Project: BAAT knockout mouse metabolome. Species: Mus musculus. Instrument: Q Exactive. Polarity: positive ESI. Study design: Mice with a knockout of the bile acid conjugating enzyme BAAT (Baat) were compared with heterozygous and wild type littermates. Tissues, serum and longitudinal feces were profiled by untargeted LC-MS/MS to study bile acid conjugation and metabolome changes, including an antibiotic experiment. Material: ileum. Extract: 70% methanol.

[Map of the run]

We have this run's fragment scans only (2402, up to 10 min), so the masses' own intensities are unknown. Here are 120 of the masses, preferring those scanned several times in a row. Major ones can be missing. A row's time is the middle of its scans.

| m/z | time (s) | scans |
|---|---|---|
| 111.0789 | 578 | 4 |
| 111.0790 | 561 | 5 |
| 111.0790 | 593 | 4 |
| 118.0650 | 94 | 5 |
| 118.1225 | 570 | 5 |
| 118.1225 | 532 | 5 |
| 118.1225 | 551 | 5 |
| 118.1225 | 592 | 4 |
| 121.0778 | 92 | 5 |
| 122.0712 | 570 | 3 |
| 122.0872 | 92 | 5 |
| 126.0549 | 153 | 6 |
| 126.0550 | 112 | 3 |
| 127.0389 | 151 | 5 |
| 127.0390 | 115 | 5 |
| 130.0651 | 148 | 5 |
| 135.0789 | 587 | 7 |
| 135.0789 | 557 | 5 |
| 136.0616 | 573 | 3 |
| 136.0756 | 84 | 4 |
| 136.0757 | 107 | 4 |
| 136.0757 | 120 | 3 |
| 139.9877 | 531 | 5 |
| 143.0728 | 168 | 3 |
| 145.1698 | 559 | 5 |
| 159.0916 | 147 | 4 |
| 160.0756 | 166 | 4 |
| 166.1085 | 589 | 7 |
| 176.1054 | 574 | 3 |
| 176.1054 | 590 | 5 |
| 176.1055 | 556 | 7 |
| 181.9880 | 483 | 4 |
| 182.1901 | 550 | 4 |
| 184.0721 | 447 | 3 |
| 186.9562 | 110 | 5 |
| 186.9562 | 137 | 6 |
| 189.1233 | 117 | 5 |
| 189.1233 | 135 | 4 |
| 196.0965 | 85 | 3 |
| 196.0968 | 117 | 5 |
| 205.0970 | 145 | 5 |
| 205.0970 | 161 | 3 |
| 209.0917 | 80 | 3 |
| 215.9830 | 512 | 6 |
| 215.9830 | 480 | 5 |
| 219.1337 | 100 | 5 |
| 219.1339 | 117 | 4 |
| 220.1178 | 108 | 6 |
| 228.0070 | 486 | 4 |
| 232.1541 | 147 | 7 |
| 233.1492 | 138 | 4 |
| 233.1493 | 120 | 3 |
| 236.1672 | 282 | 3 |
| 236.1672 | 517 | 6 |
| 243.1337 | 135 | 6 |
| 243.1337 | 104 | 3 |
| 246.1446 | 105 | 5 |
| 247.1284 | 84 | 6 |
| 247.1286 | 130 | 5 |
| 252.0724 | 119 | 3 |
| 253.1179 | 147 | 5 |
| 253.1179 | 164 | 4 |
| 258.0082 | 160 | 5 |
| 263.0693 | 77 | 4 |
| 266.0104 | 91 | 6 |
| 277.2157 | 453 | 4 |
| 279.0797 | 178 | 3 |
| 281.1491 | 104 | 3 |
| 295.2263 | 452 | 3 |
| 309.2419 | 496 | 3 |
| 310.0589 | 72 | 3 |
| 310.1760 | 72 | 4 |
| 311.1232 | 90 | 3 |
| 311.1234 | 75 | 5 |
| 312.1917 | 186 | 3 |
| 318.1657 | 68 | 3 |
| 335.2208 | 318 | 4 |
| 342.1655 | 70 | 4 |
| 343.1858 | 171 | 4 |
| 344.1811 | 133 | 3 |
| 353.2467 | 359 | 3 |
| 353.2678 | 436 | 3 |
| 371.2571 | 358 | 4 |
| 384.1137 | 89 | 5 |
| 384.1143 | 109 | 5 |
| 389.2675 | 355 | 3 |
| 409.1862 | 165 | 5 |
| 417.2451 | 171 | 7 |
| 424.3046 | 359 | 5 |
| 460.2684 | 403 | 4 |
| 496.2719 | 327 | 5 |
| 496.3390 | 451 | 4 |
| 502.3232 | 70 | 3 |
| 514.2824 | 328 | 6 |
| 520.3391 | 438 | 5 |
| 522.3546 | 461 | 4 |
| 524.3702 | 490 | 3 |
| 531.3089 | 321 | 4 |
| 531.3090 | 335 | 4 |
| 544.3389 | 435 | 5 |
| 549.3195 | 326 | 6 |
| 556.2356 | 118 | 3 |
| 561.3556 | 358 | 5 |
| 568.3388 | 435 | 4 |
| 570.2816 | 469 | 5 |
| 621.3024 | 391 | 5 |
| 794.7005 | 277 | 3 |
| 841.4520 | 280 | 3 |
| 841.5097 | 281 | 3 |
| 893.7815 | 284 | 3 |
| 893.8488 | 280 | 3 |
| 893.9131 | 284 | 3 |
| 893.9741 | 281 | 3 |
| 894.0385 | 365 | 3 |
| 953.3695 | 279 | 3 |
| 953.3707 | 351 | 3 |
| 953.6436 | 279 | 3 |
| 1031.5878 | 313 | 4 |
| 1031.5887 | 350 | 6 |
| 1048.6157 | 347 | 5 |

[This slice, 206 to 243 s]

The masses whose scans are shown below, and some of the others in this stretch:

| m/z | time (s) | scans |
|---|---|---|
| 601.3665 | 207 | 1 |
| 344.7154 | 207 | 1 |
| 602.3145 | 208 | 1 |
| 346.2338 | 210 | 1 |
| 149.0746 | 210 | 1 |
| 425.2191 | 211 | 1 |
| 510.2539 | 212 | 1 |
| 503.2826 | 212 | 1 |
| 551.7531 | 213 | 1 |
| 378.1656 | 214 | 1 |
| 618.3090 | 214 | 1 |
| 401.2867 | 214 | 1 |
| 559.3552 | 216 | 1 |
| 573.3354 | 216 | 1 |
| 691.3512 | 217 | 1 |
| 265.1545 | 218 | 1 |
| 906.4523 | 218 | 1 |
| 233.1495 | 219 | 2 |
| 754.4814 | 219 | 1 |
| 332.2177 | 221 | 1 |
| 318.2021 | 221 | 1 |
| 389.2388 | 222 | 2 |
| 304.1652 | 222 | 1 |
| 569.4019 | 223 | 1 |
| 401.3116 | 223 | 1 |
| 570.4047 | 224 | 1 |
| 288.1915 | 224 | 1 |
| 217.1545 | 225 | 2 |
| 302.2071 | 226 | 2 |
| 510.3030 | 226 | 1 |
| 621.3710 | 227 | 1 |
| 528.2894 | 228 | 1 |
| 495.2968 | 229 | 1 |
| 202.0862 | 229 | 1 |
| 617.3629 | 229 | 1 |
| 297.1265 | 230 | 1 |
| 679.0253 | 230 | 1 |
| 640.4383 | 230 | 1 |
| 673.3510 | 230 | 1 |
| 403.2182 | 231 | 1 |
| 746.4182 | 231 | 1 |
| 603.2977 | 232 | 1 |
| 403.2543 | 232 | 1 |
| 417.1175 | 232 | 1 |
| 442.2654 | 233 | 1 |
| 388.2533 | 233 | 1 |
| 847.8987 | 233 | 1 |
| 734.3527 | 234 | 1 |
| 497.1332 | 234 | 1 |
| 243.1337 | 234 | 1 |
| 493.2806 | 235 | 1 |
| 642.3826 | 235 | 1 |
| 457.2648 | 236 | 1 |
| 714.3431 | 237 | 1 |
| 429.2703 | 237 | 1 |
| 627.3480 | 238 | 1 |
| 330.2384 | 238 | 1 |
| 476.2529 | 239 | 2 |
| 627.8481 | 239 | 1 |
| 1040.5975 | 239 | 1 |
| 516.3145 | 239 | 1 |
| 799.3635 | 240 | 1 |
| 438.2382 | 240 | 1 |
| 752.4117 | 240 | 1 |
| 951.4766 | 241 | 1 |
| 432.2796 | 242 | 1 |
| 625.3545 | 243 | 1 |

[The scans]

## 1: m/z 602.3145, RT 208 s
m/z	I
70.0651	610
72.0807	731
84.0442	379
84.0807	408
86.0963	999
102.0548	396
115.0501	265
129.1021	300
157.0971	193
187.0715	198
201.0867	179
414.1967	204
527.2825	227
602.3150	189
Mass differences fit C2H5NO2 to 527.2825. Likely formula C25H43N7O10 ([M+H]+, ion C25H44N7O10+).

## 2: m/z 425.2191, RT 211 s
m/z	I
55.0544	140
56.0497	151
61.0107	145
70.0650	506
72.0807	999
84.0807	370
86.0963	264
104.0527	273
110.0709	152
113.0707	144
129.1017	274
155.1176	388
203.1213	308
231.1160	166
By mass alone: 155.1176 C8H15N2O+, 129.1017 C6H13N2O+, 84.0807 C5H10N+, 72.0807 C4H10N+, 70.0650 C4H8N+.

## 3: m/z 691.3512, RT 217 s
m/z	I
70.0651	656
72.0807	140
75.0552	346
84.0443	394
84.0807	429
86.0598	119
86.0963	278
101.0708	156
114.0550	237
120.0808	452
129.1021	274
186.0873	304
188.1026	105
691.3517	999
Likely formula C30H46N10O9 ([M+H]+, ion C30H47N10O9+). Class: Polypeptides.
Ranked candidates for C30H46N10O9 [M+H]+:
- CC(=O)NC(C)C(=O)NCC(=O)NC(CCC(N)=O)C(=O)NC(C)C(=O)NC(Cc1ccccc1)C(=O)NC(CCCNC(=N)N)C(=O)O (in silico) (0.22)
- other (0.78)

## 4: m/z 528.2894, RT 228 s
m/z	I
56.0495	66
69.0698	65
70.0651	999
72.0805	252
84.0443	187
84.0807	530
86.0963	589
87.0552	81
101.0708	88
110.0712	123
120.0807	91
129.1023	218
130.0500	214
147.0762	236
By mass alone: 147.0762 C5H11N2O3+, 86.0963 C5H12N+, 84.0807 C5H10N+, 72.0805 C4H10N+, 70.0651 C4H8N+.

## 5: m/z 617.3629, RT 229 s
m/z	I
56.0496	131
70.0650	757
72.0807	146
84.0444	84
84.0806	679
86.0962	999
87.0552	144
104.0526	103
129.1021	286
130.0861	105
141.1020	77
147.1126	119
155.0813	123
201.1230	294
Ion formula probably C26H49N8O9+. This scan alone may not settle the call.

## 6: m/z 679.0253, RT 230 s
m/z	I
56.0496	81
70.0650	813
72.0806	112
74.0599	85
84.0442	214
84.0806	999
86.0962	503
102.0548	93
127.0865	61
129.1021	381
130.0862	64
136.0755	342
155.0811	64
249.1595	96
By mass alone: 136.0755 C8H10NO+, 129.1021 C6H13N2O+, 86.0962 C5H12N+, 84.0806 C5H10N+, 70.0650 C4H8N+.

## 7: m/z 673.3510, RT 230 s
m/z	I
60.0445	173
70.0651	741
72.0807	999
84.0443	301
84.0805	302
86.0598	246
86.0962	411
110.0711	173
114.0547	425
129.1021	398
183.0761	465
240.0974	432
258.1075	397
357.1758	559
Ion formula probably C28H49N8O11+.

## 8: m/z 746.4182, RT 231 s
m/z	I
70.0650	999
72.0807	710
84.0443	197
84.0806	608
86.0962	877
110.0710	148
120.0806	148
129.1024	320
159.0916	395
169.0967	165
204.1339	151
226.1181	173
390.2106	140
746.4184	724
Likely formula C35H55N9O9 ([M+H]+, ion C35H56N9O9+). This scan alone may not settle the call.

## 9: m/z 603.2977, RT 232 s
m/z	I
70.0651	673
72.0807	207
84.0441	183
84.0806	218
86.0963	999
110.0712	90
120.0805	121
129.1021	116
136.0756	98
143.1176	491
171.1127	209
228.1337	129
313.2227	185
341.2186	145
Ion formula probably C25H43N6O11+.

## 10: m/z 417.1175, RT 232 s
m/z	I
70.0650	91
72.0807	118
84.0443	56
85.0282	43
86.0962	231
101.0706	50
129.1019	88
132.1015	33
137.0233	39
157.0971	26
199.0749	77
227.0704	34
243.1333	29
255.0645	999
Mass differences fit C6H10O5 to 255.0645. By mass alone: 129.1019 C6H13N2O+, 86.0962 C5H12N+, 84.0443 C4H6NO+, 72.0807 C4H10N+, 70.0650 C4H8N+. Tentative formulas, best first: C14H21N6O7S+, score 0.41.

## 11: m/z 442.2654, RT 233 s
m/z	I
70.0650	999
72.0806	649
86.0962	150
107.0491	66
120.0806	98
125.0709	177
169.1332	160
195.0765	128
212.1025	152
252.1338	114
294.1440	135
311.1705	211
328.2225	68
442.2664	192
Ion formula probably C20H36N5O6+. Another ion of the same compound would help confirm this.

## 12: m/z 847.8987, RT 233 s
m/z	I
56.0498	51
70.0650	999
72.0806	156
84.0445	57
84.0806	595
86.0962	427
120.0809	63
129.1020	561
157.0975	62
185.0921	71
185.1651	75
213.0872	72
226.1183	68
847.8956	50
By mass alone: 129.1020 C6H13N2O+, 86.0962 C5H12N+, 84.0806 C5H10N+, 72.0806 C4H10N+, 70.0650 C4H8N+.

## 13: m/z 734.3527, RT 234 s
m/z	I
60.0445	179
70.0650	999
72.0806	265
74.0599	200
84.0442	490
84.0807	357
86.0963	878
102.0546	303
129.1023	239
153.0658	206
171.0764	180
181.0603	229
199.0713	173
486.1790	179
Likely formula C30H51N7O14 ([M+H]+, ion C30H52N7O14+).

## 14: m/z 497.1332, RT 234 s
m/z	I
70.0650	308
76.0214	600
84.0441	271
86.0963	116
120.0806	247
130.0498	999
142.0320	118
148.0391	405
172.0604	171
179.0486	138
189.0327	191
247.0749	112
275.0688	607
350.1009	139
Likely formula C20H24N4O9S ([M+H]+, ion C20H25N4O9S+).
Ranked candidates for C20H24N4O9S [M+H]+:
- CC(=O)NC(CCC(=O)NC(CSC(=O)c1ccccc1NC=O)C(=O)NCC(=O)O)C(=O)O (in silico) (0.17)
- other (0.83)

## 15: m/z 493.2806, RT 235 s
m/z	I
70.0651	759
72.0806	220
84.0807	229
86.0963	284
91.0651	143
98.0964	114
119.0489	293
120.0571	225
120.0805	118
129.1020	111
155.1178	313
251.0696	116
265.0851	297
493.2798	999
Ion formula probably C28H37N4O4+.
Ranked candidates for C28H36N4O4 [M+H]+:
- O=C1C2c3cc(ccc3OC2c2ccc(O)cc2)C2CC(O)=NCCCN1CCCCNCCCN2 (0.21)
- other (0.79)

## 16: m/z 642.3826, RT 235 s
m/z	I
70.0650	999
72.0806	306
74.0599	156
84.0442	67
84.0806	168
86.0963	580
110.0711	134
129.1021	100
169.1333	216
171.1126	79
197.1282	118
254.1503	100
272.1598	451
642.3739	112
By mass alone: 169.1333 C9H17N2O+, 86.0963 C5H12N+, 84.0806 C5H10N+, 72.0806 C4H10N+, 70.0650 C4H8N+.

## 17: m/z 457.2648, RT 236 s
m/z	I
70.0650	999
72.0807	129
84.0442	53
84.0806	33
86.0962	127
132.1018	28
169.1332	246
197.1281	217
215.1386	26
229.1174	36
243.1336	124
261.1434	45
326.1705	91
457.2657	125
Likely formula C21H36N4O7 ([M+H]+, ion C21H37N4O7+). Class: Polypeptides.

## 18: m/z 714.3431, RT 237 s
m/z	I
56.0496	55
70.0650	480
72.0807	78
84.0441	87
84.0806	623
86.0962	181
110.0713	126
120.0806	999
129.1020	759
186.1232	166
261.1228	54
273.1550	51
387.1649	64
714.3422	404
Likely formula C34H47N7O10 ([M+H]+, ion C34H48N7O10+). Class: Polypeptides.

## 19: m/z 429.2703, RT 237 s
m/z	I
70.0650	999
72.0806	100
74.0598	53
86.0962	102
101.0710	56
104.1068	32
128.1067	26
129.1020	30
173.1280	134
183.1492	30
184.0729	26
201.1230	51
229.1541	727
Likely formula C20H36N4O6 ([M+H]+, ion C20H37N4O6+).
Ranked candidates for C20H36N4O6 [M+H]+:
- CCC(C)C(NC(=O)C1CCCN1C(=O)C(NC(=O)C(N)C(C)O)C(C)C)C(=O)O (in silico) (0.09)
- CC(C)CC(NC(=O)C1CCCN1C(=O)C(NC(=O)C(N)C(C)O)C(C)C)C(=O)O (in silico) (0.03)
- other (0.88)

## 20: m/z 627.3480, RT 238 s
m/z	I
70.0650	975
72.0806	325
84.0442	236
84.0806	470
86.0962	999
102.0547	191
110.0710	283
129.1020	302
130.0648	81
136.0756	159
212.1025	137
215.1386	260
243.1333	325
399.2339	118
By mass alone: 129.1020 C6H13N2O+, 86.0962 C5H12N+, 84.0806 C5H10N+, 72.0806 C4H10N+, 70.0650 C4H8N+.

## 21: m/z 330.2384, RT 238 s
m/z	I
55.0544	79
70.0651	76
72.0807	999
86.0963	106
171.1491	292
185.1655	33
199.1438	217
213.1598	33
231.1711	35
Likely formula C16H31N3O4 ([M+H]+, ion C16H32N3O4+).
Ranked candidates for C16H31N3O4 [M+H]+:
- Val-Val-Leu, CC(C)CC(NC(=O)C(NC(=O)C(N)C(C)C)C(C)C)C(=O)O (0.29)
- Val-Val-Ile, CCC(C)C(NC(=O)C(NC(=O)C(N)C(C)C)C(C)C)C(=O)O (0.18)
- other (0.53)

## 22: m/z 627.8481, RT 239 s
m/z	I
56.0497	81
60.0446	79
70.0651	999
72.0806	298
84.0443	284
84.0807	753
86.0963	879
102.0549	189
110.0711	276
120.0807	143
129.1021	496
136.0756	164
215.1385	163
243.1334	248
By mass alone: 129.1021 C6H13N2O+, 86.0963 C5H12N+, 84.0807 C5H10N+, 72.0806 C4H10N+, 70.0651 C4H8N+.

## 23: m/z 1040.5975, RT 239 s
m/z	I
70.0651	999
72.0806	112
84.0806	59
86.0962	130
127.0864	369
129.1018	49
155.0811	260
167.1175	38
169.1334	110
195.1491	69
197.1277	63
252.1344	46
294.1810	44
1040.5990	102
By mass alone: 155.0811 C7H11N2O2+, 127.0864 C6H11N2O+, 86.0962 C5H12N+, 72.0806 C4H10N+, 70.0651 C4H8N+.

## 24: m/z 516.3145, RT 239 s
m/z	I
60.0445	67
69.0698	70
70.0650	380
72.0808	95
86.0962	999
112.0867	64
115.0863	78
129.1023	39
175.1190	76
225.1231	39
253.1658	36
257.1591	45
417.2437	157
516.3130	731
Likely formula C22H41N7O7 ([M+H]+, ion C22H42N7O7+).

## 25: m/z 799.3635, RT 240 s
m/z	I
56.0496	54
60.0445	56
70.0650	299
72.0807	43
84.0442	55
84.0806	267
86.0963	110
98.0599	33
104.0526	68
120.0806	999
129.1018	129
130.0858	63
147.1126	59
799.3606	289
Ion formula probably C34H55N8O12S+.
Ranked candidates for C34H54N8O12S [M+H]+:
- CSCCC(NC(C)=O)C(=O)NC(Cc1ccccc1)C(=O)NC(CO)C(=O)NC(CO)C(=O)NC(CO)C(=O)NC(C)C(=O)NC(CCCCN)C(=O)O (in silico) (0.16)
- other (0.84)

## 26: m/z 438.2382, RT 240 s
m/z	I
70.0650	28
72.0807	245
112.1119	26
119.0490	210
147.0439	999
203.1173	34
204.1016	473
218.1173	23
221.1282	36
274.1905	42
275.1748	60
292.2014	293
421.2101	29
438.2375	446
Level 3: C25H31N3O4 | [M+H]+ | Dicoumaroyl Spermidine or isomer | O=C(C=Cc1ccc(O)cc1)NCCCCNCCCNC(=O)C=Cc1ccc(O)cc1

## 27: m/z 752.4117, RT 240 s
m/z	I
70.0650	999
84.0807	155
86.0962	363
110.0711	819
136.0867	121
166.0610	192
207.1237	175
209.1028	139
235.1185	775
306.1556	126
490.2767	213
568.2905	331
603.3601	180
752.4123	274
By mass alone: 136.0867 C7H10N3+, 110.0711 C5H8N3+, 86.0962 C5H12N+, 84.0807 C5H10N+, 70.0650 C4H8N+.

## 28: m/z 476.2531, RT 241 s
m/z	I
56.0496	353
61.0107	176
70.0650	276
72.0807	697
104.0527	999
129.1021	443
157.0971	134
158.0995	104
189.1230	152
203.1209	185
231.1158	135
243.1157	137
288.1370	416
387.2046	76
Likely formula C20H37N5O6S ([M+H]+, ion C20H38N5O6S+).

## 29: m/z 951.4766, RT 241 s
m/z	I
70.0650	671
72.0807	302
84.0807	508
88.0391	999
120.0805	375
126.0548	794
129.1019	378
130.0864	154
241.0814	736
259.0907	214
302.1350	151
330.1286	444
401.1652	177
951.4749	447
Appears at about the same time as scan 17, and together they fit one molecule, C21H36N4O7, as [M+H]+ there and [2M+K]+ here. From this scan alone: By mass alone: 129.1019 C6H13N2O+, 126.0548 C6H8NO2+, 88.0391 C3H6NO2+, 84.0807 C5H10N+, 70.0650 C4H8N+.

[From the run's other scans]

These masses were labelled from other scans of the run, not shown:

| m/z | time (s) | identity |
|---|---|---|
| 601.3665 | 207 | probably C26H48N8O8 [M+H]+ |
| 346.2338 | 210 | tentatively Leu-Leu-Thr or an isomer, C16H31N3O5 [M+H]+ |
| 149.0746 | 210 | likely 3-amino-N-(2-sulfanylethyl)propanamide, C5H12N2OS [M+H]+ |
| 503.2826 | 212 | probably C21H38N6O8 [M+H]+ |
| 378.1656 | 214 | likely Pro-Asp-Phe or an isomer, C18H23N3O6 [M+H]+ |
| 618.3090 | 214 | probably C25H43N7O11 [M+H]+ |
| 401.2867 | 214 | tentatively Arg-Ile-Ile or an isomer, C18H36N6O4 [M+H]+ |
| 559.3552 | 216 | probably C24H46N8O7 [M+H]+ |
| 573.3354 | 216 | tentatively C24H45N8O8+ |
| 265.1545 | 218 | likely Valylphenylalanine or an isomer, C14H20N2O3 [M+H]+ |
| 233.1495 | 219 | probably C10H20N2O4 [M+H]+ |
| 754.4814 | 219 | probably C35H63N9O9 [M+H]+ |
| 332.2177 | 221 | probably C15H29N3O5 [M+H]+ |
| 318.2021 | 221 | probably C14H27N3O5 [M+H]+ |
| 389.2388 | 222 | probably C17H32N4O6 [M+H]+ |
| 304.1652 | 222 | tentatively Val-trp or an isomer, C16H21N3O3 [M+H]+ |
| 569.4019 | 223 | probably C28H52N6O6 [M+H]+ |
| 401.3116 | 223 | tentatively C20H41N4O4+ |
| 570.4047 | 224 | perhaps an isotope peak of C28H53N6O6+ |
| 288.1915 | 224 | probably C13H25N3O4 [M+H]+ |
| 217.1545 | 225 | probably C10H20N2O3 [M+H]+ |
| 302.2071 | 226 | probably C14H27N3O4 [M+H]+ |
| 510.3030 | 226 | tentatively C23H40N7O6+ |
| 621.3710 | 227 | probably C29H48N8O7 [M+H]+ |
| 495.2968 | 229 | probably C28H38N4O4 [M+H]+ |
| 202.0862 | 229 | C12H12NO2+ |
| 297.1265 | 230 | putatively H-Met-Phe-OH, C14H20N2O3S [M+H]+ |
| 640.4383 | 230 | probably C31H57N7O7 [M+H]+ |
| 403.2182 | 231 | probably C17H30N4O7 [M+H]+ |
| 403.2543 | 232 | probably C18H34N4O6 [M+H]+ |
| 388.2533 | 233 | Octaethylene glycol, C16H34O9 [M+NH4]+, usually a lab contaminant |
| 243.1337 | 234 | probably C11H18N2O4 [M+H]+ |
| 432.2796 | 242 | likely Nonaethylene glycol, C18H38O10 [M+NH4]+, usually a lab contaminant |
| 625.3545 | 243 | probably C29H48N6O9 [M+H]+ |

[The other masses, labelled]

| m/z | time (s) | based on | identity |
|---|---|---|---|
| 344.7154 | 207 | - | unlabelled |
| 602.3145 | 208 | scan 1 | probably C25H43N7O10 [M+H]+ |
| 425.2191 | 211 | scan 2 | unlabelled |
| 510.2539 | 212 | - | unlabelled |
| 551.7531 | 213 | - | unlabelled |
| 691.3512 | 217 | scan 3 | probably C30H46N10O9 [M+H]+ |
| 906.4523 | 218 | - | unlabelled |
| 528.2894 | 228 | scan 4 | unlabelled |
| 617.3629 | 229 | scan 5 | tentatively C26H49N8O9+ |
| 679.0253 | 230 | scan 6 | unlabelled |
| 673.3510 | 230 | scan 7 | tentatively C28H49N8O11+ |
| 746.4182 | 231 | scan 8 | probably C35H55N9O9 [M+H]+ |
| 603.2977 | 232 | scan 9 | tentatively C25H43N6O11+ |
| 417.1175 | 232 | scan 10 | unlabelled |
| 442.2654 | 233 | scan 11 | tentatively C20H36N5O6+ |
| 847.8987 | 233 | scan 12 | unlabelled |
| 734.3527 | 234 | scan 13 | probably C30H51N7O14 [M+H]+ |
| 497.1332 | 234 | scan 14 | probably C20H24N4O9S [M+H]+ |
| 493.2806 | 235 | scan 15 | tentatively C28H37N4O4+ |
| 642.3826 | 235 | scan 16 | unlabelled |
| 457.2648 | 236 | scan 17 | probably C21H36N4O7 [M+H]+ |
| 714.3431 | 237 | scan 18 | probably C34H47N7O10 [M+H]+ |
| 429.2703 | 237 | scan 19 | probably C20H36N4O6 [M+H]+ |
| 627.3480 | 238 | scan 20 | unlabelled |
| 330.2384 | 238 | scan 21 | probably C16H31N3O4 [M+H]+ |
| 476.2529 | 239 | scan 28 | probably C20H37N5O6S [M+H]+ |
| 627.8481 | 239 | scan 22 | unlabelled |
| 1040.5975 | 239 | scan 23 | unlabelled |
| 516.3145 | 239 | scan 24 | probably C22H41N7O7 [M+H]+ |
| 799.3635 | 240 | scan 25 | tentatively C34H55N8O12S+ |
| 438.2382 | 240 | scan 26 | tentatively Dicoumaroyl Spermidine or an isomer, C25H31N3O4 [M+H]+ |
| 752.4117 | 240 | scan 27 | unlabelled |
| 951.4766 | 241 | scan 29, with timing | probably [2M+K]+ of the molecule that gives 457.2648 (C21H36N4O7) |

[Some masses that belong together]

- At 236 s, 2 masses probably come from one molecule, C21H36N4O7: 457.2648 [M+H]+ and 951.4766 [2M+K]+.